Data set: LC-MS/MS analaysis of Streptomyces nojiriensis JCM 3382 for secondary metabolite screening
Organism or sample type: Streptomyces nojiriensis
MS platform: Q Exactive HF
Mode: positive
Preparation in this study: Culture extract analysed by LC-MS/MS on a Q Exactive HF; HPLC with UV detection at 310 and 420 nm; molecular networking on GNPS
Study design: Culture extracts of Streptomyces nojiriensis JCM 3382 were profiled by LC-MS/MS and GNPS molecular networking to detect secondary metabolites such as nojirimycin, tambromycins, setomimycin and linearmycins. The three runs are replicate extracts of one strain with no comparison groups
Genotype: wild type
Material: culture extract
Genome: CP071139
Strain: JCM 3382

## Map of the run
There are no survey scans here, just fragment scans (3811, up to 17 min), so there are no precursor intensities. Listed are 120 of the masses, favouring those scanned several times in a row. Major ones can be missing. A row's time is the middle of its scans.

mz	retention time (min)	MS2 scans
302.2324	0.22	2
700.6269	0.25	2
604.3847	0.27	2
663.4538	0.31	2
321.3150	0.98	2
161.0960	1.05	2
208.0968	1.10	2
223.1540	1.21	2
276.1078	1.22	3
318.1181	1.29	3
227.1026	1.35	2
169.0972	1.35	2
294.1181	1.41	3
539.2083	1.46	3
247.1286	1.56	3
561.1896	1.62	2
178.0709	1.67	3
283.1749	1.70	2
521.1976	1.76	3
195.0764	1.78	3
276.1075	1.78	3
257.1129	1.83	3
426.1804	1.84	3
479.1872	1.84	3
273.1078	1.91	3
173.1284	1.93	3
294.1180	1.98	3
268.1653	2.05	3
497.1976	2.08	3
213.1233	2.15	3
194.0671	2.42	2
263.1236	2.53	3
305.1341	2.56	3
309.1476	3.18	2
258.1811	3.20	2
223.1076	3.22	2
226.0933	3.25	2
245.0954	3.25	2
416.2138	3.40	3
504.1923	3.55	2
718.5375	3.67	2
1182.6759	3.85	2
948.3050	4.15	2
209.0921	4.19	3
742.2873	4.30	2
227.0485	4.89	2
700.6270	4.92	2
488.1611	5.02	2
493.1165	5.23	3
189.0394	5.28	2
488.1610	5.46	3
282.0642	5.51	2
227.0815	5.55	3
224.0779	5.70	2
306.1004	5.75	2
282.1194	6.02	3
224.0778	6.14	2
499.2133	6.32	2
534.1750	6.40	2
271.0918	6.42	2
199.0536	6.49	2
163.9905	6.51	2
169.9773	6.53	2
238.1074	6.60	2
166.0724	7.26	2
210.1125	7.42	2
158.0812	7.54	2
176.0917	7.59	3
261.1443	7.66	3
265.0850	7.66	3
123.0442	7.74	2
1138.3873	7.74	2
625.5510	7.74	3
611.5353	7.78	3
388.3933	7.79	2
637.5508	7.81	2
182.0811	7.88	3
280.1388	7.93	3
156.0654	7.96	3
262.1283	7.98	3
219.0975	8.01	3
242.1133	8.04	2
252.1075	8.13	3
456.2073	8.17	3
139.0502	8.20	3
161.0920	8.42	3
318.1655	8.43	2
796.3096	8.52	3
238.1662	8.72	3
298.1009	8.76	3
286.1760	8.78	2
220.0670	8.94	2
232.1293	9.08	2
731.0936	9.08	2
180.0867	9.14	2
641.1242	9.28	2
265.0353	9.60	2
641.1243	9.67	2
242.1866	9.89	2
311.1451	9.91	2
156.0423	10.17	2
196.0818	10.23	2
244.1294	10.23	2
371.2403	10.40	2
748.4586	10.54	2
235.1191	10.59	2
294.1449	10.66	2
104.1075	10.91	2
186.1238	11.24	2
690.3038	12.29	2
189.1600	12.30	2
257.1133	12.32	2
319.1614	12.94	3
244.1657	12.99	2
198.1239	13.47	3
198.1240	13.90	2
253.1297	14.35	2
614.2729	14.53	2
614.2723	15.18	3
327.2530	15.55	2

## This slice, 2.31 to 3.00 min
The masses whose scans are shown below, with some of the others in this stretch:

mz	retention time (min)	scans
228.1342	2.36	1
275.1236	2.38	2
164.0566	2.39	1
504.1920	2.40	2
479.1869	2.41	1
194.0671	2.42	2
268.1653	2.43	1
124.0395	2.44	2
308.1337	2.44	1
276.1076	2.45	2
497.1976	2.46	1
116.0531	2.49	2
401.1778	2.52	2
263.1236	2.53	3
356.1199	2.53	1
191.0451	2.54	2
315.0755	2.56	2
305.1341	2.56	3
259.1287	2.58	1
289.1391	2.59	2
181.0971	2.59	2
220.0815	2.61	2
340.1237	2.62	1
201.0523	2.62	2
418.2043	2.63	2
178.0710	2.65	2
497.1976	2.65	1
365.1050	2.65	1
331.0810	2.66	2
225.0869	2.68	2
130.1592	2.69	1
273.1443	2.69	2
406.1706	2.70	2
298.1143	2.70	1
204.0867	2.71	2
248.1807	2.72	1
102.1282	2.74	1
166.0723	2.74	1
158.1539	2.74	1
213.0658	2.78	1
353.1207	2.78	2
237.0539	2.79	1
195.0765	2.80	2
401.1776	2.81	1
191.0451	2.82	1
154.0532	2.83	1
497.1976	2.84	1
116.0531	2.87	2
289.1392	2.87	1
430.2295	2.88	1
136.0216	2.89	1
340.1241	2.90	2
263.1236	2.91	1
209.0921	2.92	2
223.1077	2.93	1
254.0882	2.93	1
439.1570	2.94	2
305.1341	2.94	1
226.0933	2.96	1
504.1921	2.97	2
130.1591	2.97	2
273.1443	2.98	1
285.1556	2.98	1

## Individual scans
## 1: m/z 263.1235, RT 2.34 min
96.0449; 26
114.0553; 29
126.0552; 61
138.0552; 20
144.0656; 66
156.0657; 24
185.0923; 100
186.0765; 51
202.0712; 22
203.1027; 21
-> Likely formula C10H18N2O6 ([M+H]+, ion C10H19N2O6+). Estimated probability 0.96.
Annotated peaks:
96.0449 C5H6NO+ (loss of C5H13NO5)
114.0553 C5H8NO2+ (loss of C5H11NO4)
126.0552 C6H8NO2+ (loss of C4H11NO4)
138.0552 C7H8NO2+
144.0656 C6H10NO3+ (loss of C4H9NO3)
156.0657 C7H10NO3+ (loss of C3H9NO3)
185.0923 C8H13N2O3+ (loss of C2H6O3)
186.0765 C8H12NO4+ (loss of C2H7NO2)
202.0712 C8H12NO5+ (loss of C2H7NO)
203.1027 C8H15N2O4+ (loss of C2H4O2)

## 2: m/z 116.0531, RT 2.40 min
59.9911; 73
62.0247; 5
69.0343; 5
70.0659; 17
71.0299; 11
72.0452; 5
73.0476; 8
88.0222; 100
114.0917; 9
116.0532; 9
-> Composition C5H10NS+; not identified further. May be an in-source fragment. Estimated probability 0.98.
Annotated peaks:
59.9911 CH2NS+ (loss of C4H8)
70.0659 C4H8N+ (loss of CH2S)
88.0222 C3H6NS+ (loss of C2H4)
116.0532 C5H10NS+ precursor

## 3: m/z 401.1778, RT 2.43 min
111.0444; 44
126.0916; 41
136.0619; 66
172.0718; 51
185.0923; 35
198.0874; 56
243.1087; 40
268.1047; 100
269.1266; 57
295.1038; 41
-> Low-mass fragments fit 172.0718 C6H10N3O3+, 136.0619 C5H6N5+, 126.0916 C7H12NO+, 111.0444 C6H7O2+. Often a marker: 136.0619 (protonated adenine); isomers are possible. Formula candidates: C15H25N6O7+, score 0.10.

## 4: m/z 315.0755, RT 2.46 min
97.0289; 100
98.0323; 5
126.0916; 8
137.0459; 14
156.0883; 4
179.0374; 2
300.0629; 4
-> Composition C11H15N4O5S+; not identified further. Estimated probability 0.96. Class: 5'-deoxyribonucleosides.
Annotated peaks:
97.0289 C5H5O2+
126.0916 C7H12NO+ (loss of C4H3N3O4S)

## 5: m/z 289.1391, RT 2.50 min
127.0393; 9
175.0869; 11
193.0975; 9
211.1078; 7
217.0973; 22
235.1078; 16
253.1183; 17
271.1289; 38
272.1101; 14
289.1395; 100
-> Likely formula C12H20N2O6 ([M+H]+, ion C12H21N2O6+). Estimated probability 0.96. Class: Diazines.
Ranked candidates for C12H20N2O6 [M+H]+:
4-[6-(2,3,4-trihydroxybutyl)pyrazin-2-yl]butane-1,2,3-triol, OCC(O)C(O)Cc1cncc(CC(O)C(O)CO)n1 0.13
1-[5-(3,4-dihydroxybutyl)pyrazin-2-yl]butane-1,2,3,4-tetrol, OCC(O)CCc1cnc(C(O)C(O)C(O)CO)cn1 0.09
4-[5-(2,3,4-trihydroxybutyl)pyrazin-2-yl]butane-1,2,3-triol, OCC(O)C(O)Cc1cnc(CC(O)C(O)CO)cn1 (in silico) 0.06
1-[5-(4,4-dihydroxybutyl)pyrazin-2-yl]butane-1,2,3,4-tetrol, OCC(O)C(O)C(O)c1cnc(CCCC(O)O)cn1 0.03
not listed 0.69
Annotated peaks:
127.0393 C6H7O3+ (loss of C6H14N2O3)
175.0869 C10H11N2O+
193.0975 C10H13N2O2+
211.1078 C10H15N2O3+ (loss of C2H6O3)
217.0973 C12H13N2O2+
235.1078 C12H15N2O3+ (loss of 3 H2O)
253.1183 C12H17N2O4+ (loss of 2 H2O)
271.1289 C12H19N2O5+ (loss of H2O)
289.1395 C12H21N2O6+ precursor

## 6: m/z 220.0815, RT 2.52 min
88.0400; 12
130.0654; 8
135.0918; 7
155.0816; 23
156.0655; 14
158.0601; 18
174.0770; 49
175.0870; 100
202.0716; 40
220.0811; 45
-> Composition C8H14NO6+; not identified further.

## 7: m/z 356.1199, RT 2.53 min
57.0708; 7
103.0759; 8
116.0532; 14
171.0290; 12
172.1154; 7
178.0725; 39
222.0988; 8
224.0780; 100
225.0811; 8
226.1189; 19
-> Tentative composition C13H18N5O7+. The call may need more than this one scan. Estimated probability 0.60.
Annotated peaks:
57.0708 C4H9+
103.0759 C5H11O2+
171.0290 C7H7O5+ (loss of C6H11N5O2)
224.0780 C8H10N5O3+ (loss of C5H8O4)
226.1189 C10H16N3O3+ (loss of C3H2N2O4)

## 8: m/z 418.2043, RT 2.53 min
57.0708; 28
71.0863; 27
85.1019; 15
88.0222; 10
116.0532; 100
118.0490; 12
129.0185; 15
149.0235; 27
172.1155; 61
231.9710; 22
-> Low-mass fragments fit 149.0235 C8H5O3+, 129.0185 C5H5O4+, 85.1019 C6H13+. Often a marker: 149.0235 (phthalate); isomers are possible.

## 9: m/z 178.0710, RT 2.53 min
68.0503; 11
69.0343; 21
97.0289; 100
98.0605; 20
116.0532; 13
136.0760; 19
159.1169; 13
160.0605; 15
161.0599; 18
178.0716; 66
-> Composition C6H12NO5+; not identified further. Estimated probability 0.98.
Annotated peaks:
68.0503 C4H6N+ (loss of C2H6O5)
69.0343 C4H5O+ (loss of C2H7NO4)
97.0289 C5H5O2+
98.0605 C5H8NO+ (loss of CH4O4)
160.0605 C6H10NO4+ (loss of H2O)
178.0716 C6H12NO5+ precursor

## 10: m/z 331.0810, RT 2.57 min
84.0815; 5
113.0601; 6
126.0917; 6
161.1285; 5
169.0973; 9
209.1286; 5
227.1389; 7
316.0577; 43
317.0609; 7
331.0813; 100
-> Low-mass fragments fit 169.0973 C8H13N2O2+, 126.0917 C7H12NO+, 113.0601 C6H9O2+, 84.0815 C5H10N+.

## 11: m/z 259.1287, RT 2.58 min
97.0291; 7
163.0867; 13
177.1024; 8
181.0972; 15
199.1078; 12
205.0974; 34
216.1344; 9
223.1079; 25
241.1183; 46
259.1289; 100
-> Likely formula C11H18N2O5 ([M+H]+, ion C11H19N2O5+). Estimated probability 0.98.
Annotated peaks:
97.0291 C5H5O2+ (loss of C6H14N2O3)
163.0867 C9H11N2O+
177.1024 C10H13N2O+
181.0972 C9H13N2O2+ (loss of C2H6O3)
199.1078 C9H15N2O3+ (loss of C2H4O2)
205.0974 C11H13N2O2+ (loss of 3 H2O)
223.1079 C11H15N2O3+ (loss of 2 H2O)
241.1183 C11H17N2O4+ (loss of H2O)
259.1289 C11H19N2O5+ precursor

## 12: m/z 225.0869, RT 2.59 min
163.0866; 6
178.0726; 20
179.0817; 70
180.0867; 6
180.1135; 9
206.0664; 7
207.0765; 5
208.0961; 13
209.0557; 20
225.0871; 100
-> Likely formula C10H12N2O4 ([M+H]+, ion C10H13N2O4+). Estimated probability 0.78.
Annotated peaks:
163.0866 C9H11N2O+ (loss of CH2O3)
179.0817 C9H11N2O2+ (loss of CH2O2)
207.0765 C10H11N2O3+ (loss of H2O)
209.0557 C9H9N2O4+ (loss of CH4)
225.0871 C10H13N2O4+ precursor

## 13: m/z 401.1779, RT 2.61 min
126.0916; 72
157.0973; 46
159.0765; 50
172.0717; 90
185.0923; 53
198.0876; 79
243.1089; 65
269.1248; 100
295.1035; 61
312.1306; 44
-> Low-mass fragments fit 159.0765 C6H11N2O3+, 157.0973 C7H13N2O2+, 126.0916 C7H12NO+.

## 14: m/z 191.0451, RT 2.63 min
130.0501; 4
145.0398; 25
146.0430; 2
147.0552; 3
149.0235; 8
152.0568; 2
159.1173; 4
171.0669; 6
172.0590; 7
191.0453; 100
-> Likely formula C9H6N2O3 ([M+H]+, ion C9H7N2O3+). Estimated probability 0.85.
Annotated peaks:
145.0398 C8H5N2O+ (loss of CH2O2)
147.0552 C8H7N2O+ (loss of CO2)
149.0235 C8H5O3+ (loss of CH2N2)
191.0453 C9H7N2O3+ precursor

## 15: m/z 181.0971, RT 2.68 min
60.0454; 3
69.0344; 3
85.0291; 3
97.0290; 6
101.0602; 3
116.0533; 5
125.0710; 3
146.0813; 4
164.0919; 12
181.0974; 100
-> Tentative composition C9H13N2O2+. Estimated probability 0.63.
Annotated peaks:
60.0454 C2H6NO+ (loss of C7H7NO)
69.0344 C4H5O+ (loss of C5H8N2O)
85.0291 C4H5O2+ (loss of C5H8N2)
97.0290 C5H5O2+ (loss of C4H8N2)
101.0602 C5H9O2+ (loss of C4H4N2)
125.0710 C6H9N2O+ (loss of C3H4O)
181.0974 C9H13N2O2+ precursor

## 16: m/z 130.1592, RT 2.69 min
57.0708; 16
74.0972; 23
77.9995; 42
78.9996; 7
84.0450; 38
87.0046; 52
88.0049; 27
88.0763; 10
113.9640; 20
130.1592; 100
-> Tentative composition C8H20N+. This scan alone may not settle the call.

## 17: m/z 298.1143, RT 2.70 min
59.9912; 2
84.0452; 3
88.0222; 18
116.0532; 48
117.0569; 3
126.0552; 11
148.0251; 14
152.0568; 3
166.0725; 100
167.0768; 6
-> Composition C11H16N5O5+; not identified further. Estimated probability 0.94. Class: Purine nucleosides.
Annotated peaks:
126.0552 C6H8NO2+ (loss of C5H8N4O3)
166.0725 C6H8N5O+ (loss of C5H8O4)

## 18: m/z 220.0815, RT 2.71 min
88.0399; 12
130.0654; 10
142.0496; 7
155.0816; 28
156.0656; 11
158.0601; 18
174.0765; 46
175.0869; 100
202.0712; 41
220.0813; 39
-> Composition C8H14NO6+; not identified further.

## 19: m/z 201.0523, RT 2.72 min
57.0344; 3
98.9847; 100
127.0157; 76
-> Likely formula C5H13O6P ([M+H]+, ion C5H14O6P+). Estimated probability 0.99.
Ranked candidates for C5H13O6P [M+H]+:
2,3-dihydroxypropyl ethyl hydrogen phosphate, CCOP(=O)(O)OCC(O)CO 0.22
1,3-dihydroxypropan-2-yl ethyl hydrogen phosphate, CCOP(=O)(O)OC(CO)CO 0.19
not listed 0.59
Annotated peaks:
98.9847 H4O4P+ (loss of C5H10O2)
127.0157 C2H8O4P+ (loss of C3H6O2)

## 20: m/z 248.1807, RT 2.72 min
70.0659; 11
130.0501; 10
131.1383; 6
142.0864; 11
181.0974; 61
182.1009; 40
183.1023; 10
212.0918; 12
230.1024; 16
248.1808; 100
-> Unassigned.

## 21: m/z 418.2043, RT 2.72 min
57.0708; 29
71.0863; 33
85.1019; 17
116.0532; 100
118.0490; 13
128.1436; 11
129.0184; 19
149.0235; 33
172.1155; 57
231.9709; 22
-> Low-mass fragments fit 149.0235 C8H5O3+, 129.0184 C5H5O4+, 128.1436 C8H18N+, 85.1019 C6H13+. Often a marker: 149.0235 (phthalate); isomers are possible. Formula candidates: C23H32NO4S+, score 0.19.

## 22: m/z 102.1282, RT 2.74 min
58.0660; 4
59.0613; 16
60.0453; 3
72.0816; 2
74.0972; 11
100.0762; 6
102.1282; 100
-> Likely formula C6H15N ([M+H]+, ion C6H16N+).

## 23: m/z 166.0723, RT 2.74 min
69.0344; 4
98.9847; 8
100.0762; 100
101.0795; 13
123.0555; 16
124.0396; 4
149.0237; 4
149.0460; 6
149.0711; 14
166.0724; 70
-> Tentative composition C6H8N5O+. The call may need more than this one scan. Some main peaks are unassigned, so the spectrum may be mixed.

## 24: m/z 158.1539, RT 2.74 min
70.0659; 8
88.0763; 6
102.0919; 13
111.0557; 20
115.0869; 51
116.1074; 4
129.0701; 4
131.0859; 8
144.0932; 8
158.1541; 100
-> Likely formula C9H19NO ([M+H]+, ion C9H20NO+).

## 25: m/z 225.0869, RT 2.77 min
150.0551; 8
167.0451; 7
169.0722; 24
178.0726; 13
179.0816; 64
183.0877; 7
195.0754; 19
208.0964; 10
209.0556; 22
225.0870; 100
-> Likely formula C10H12N2O4 ([M+H]+, ion C10H13N2O4+). Estimated probability 0.78.
Annotated peaks:
150.0551 C8H8NO2+ (loss of C2H5NO2)
167.0451 C7H7N2O3+ (loss of C3H6O)
179.0816 C9H11N2O2+ (loss of CH2O2)
209.0556 C9H9N2O4+ (loss of CH4)
225.0870 C10H13N2O4+ precursor

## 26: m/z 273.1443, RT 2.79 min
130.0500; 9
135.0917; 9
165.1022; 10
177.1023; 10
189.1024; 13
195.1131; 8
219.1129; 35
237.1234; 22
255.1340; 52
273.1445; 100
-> Likely formula C12H20N2O5 ([M+H]+, ion C12H21N2O5+). Estimated probability 0.98.
Annotated peaks:
130.0500 C5H8NO3+ (loss of C7H13NO2)
135.0917 C8H11N2+ (loss of C4H10O5)
165.1022 C9H13N2O+ (loss of C3H8O4)
177.1023 C10H13N2O+
189.1024 C11H13N2O+
195.1131 C10H15N2O2+ (loss of C2H6O3)
219.1129 C12H15N2O2+ (loss of 3 H2O)
237.1234 C12H17N2O3+ (loss of 2 H2O)
255.1340 C12H19N2O4+ (loss of H2O)
273.1445 C12H21N2O5+ precursor

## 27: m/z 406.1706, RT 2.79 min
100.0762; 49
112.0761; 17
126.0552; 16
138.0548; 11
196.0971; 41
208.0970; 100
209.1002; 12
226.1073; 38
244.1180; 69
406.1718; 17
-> Composition C17H28NO10+; not identified further. Estimated probability 0.99.
Annotated peaks:
100.0762 C5H10NO+
112.0761 C6H10NO+
126.0552 C6H8NO2+
138.0548 C7H8NO2+
196.0971 C10H14NO3+
208.0970 C11H14NO3+ (loss of C6H14O7)
226.1073 C11H16NO4+ (loss of C6H12O6)
244.1180 C11H18NO5+ (loss of C6H10O5)
406.1718 C17H28NO10+ precursor

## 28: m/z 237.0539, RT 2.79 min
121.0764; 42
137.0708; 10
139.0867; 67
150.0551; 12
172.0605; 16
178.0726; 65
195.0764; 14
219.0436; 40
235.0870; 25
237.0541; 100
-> Losses from the precursor: H2O to 219.0436. Low-mass fragments fit 139.0867 C7H11N2O+, 121.0764 C7H9N2+.

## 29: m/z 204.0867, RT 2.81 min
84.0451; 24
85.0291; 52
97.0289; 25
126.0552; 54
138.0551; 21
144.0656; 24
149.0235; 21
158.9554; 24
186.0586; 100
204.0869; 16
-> Composition C8H14NO5+; not identified further. Estimated probability 0.99.
Annotated peaks:
84.0451 C4H6NO+ (loss of C4H8O4)
85.0291 C4H5O2+ (loss of C4H9NO3)
97.0289 C5H5O2+ (loss of C3H9NO3)
126.0552 C6H8NO2+ (loss of C2H6O3)
138.0551 C7H8NO2+
144.0656 C6H10NO3+ (loss of C2H4O2)
204.0869 C8H14NO5+ precursor

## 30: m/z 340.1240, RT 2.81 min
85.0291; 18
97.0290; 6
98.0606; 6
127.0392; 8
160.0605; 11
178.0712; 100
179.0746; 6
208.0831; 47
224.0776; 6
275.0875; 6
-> Likely formula C12H21NO10 ([M+H]+, ion C12H22NO10+). Estimated probability 0.93.
Annotated peaks:
85.0291 C4H5O2+
97.0290 C5H5O2+
98.0606 C5H8NO+
127.0392 C6H7O3+
160.0605 C6H10NO4+ (loss of C6H12O6)
178.0712 C6H12NO5+ (loss of C6H10O5)
208.0831 C7H14NO6+ (loss of C5H8O4)
224.0776 C7H14NO7+ (loss of C5H8O3)

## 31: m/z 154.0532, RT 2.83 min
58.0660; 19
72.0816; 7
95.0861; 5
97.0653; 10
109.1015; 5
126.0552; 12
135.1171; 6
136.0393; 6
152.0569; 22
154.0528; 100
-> No annotation.

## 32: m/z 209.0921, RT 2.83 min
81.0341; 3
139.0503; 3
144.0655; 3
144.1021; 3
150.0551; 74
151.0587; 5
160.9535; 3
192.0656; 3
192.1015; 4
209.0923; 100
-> Composition C10H13N2O3+; not identified further. Estimated probability 0.99.
Annotated peaks:
150.0551 C8H8NO2+ (loss of C2H5NO)
209.0923 C10H13N2O3+ precursor

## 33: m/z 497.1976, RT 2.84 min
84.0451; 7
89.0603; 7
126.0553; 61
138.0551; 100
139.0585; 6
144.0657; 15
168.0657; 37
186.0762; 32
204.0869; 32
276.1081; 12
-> C19H32N2O13, seen as [M+H]+. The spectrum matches (NAG)(NAM)-None, CC(=O)NC1C(OC2C(CO)OC(O)C(NC(C)=O)C2OC(C)C(=O)O)OC(CO)C(O)C1O (MSI level 2). (Organic oxygen compounds / Organooxygen compounds).
Annotated peaks:
84.0451 C4H6NO+
126.0553 C6H8NO2+
138.0551 C7H8NO2+
144.0657 C6H10NO3+
168.0657 C8H10NO3+
186.0762 C8H12NO4+
204.0869 C8H14NO5+ HexNAc oxonium
276.1081 C11H18NO7+

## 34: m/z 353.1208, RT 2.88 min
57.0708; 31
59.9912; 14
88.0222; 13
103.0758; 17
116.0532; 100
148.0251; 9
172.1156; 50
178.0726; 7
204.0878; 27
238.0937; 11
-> Low-mass fragments fit 103.0758 C5H11O2+.

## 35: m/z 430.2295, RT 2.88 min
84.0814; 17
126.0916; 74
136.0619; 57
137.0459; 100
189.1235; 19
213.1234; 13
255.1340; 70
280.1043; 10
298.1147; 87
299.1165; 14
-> Low-mass fragments fit 137.0459 C5H5N4O+, 136.0619 C5H6N5+, 126.0916 C7H12NO+, 84.0814 C5H10N+. Often a marker: 136.0619 (protonated adenine), 84.0814 (lysine or pipecolate immonium); isomers are possible.

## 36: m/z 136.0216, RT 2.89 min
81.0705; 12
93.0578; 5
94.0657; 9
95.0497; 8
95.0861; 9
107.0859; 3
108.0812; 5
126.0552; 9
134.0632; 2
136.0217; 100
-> Tentative composition C7H6NS+. The call may need more than this one scan.

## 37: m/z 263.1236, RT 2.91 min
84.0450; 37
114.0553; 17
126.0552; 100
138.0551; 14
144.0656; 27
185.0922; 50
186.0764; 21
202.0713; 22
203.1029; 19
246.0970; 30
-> Likely formula C10H18N2O6 ([M+H]+, ion C10H19N2O6+). Estimated probability 0.97.
Annotated peaks:
84.0450 C4H6NO+ (loss of C6H13NO5)
114.0553 C5H8NO2+ (loss of C5H11NO4)
126.0552 C6H8NO2+ (loss of C4H11NO4)
138.0551 C7H8NO2+
144.0656 C6H10NO3+ (loss of C4H9NO3)
185.0922 C8H13N2O3+ (loss of C2H6O3)
186.0764 C8H12NO4+ (loss of C2H7NO2)
202.0713 C8H12NO5+ (loss of C2H7NO)
203.1029 C8H15N2O4+ (loss of C2H4O2)

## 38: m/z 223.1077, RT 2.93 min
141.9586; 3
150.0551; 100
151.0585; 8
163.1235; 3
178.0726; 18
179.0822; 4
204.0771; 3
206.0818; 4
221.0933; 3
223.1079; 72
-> Tentative composition C11H15N2O3+. The call may need more than this one scan. Estimated probability 0.84.
Annotated peaks:
150.0551 C8H8NO2+ (loss of C3H7NO)
179.0822 C9H11N2O2+ (loss of C2H4O)
223.1079 C11H15N2O3+ precursor

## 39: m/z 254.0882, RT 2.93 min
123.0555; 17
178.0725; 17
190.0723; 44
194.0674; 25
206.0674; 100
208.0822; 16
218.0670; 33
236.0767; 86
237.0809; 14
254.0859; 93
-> Losses from the precursor: 2 H2O to 218.0670, C2H4O2 to 194.0674, CH2O2 + H2O to 190.0723. Low-mass fragments fit 123.0555 C6H7N2O+.

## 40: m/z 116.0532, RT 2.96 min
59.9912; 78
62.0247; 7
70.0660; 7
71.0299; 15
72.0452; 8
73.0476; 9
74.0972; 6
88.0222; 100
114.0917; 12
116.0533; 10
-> Composition C5H10NS+; not identified further. May be an in-source fragment. Estimated probability 0.98.
Annotated peaks:
59.9912 CH2NS+ (loss of C4H8)
70.0660 C4H8N+ (loss of CH2S)
88.0222 C3H6NS+ (loss of C2H4)
116.0533 C5H10NS+ precursor

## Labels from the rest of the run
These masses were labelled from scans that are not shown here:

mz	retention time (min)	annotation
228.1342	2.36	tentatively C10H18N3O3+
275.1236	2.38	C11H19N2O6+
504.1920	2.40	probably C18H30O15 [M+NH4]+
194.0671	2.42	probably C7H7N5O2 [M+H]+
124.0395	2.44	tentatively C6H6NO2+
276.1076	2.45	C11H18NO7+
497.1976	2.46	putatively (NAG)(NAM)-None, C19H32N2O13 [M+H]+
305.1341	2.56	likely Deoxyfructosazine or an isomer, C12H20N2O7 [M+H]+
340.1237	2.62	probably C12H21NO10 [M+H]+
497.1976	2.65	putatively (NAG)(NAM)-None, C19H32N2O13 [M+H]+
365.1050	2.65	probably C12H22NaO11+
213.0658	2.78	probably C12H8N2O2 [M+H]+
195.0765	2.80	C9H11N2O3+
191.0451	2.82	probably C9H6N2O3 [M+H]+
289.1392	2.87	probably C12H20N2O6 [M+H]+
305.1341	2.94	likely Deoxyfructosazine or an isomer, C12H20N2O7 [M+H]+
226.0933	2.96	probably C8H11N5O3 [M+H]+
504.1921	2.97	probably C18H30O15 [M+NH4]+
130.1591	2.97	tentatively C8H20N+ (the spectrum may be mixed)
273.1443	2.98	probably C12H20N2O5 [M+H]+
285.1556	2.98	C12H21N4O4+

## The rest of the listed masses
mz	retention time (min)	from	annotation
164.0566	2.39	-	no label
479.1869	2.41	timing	probably [M+H-H2O]+ of the molecule that gives 497.1976 (putatively (NAG)(NAM)-None)
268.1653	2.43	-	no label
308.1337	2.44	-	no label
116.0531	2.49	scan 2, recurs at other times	C5H10NS+ (perhaps background, or a peak's tail)
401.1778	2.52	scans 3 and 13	no label
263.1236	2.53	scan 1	probably C10H18N2O6 [M+H]+
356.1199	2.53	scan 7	tentatively C13H18N5O7+
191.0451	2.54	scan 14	probably C9H6N2O3 [M+H]+
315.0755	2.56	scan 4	C11H15N4O5S+
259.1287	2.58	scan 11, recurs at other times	probably C11H18N2O5 [M+H]+ (perhaps background, or a peak's tail)
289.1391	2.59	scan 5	probably C12H20N2O6 [M+H]+
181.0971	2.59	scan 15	tentatively C9H13N2O2+
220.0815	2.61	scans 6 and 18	probably C8H14NO6+
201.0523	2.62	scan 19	probably C5H13O6P [M+H]+
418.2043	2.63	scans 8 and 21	no label
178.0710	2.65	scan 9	C6H12NO5+
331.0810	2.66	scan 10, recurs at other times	no label (perhaps background, or a peak's tail)
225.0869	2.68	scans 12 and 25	probably C10H12N2O4 [M+H]+
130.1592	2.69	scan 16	tentatively C8H20N+
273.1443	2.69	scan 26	probably C12H20N2O5 [M+H]+
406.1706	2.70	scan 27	C17H28NO10+
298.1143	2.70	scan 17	C11H16N5O5+
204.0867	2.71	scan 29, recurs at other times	C8H14NO5+ (perhaps background, or a peak's tail)
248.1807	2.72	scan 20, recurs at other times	no label (perhaps background, or a peak's tail)
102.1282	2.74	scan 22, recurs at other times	probably C6H15N [M+H]+ (perhaps background, or a peak's tail)
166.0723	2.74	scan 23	tentatively C6H8N5O+ (the spectrum may be mixed)
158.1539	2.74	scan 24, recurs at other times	probably C9H19NO [M+H]+ (perhaps background, or a peak's tail)
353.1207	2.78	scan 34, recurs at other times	no label (perhaps background, or a peak's tail)
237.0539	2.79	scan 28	no label
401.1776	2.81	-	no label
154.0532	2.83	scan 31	no label
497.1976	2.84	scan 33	putatively (NAG)(NAM)-None, C19H32N2O13 [M+H]+
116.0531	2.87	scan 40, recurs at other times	C5H10NS+ (perhaps background, or a peak's tail)
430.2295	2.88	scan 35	no label
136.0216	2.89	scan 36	tentatively C7H6NS+
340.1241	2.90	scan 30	probably C12H21NO10 [M+H]+
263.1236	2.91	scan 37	probably C10H18N2O6 [M+H]+
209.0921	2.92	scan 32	C10H13N2O3+
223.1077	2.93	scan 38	tentatively C11H15N2O3+
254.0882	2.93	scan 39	no label
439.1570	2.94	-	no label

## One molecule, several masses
- At 2.46 min, 2 masses probably come from one molecule, putatively (NAG)(NAM)-None (C19H32N2O13): 497.1976 [M+H]+ and 479.1869 [M+H-H2O]+.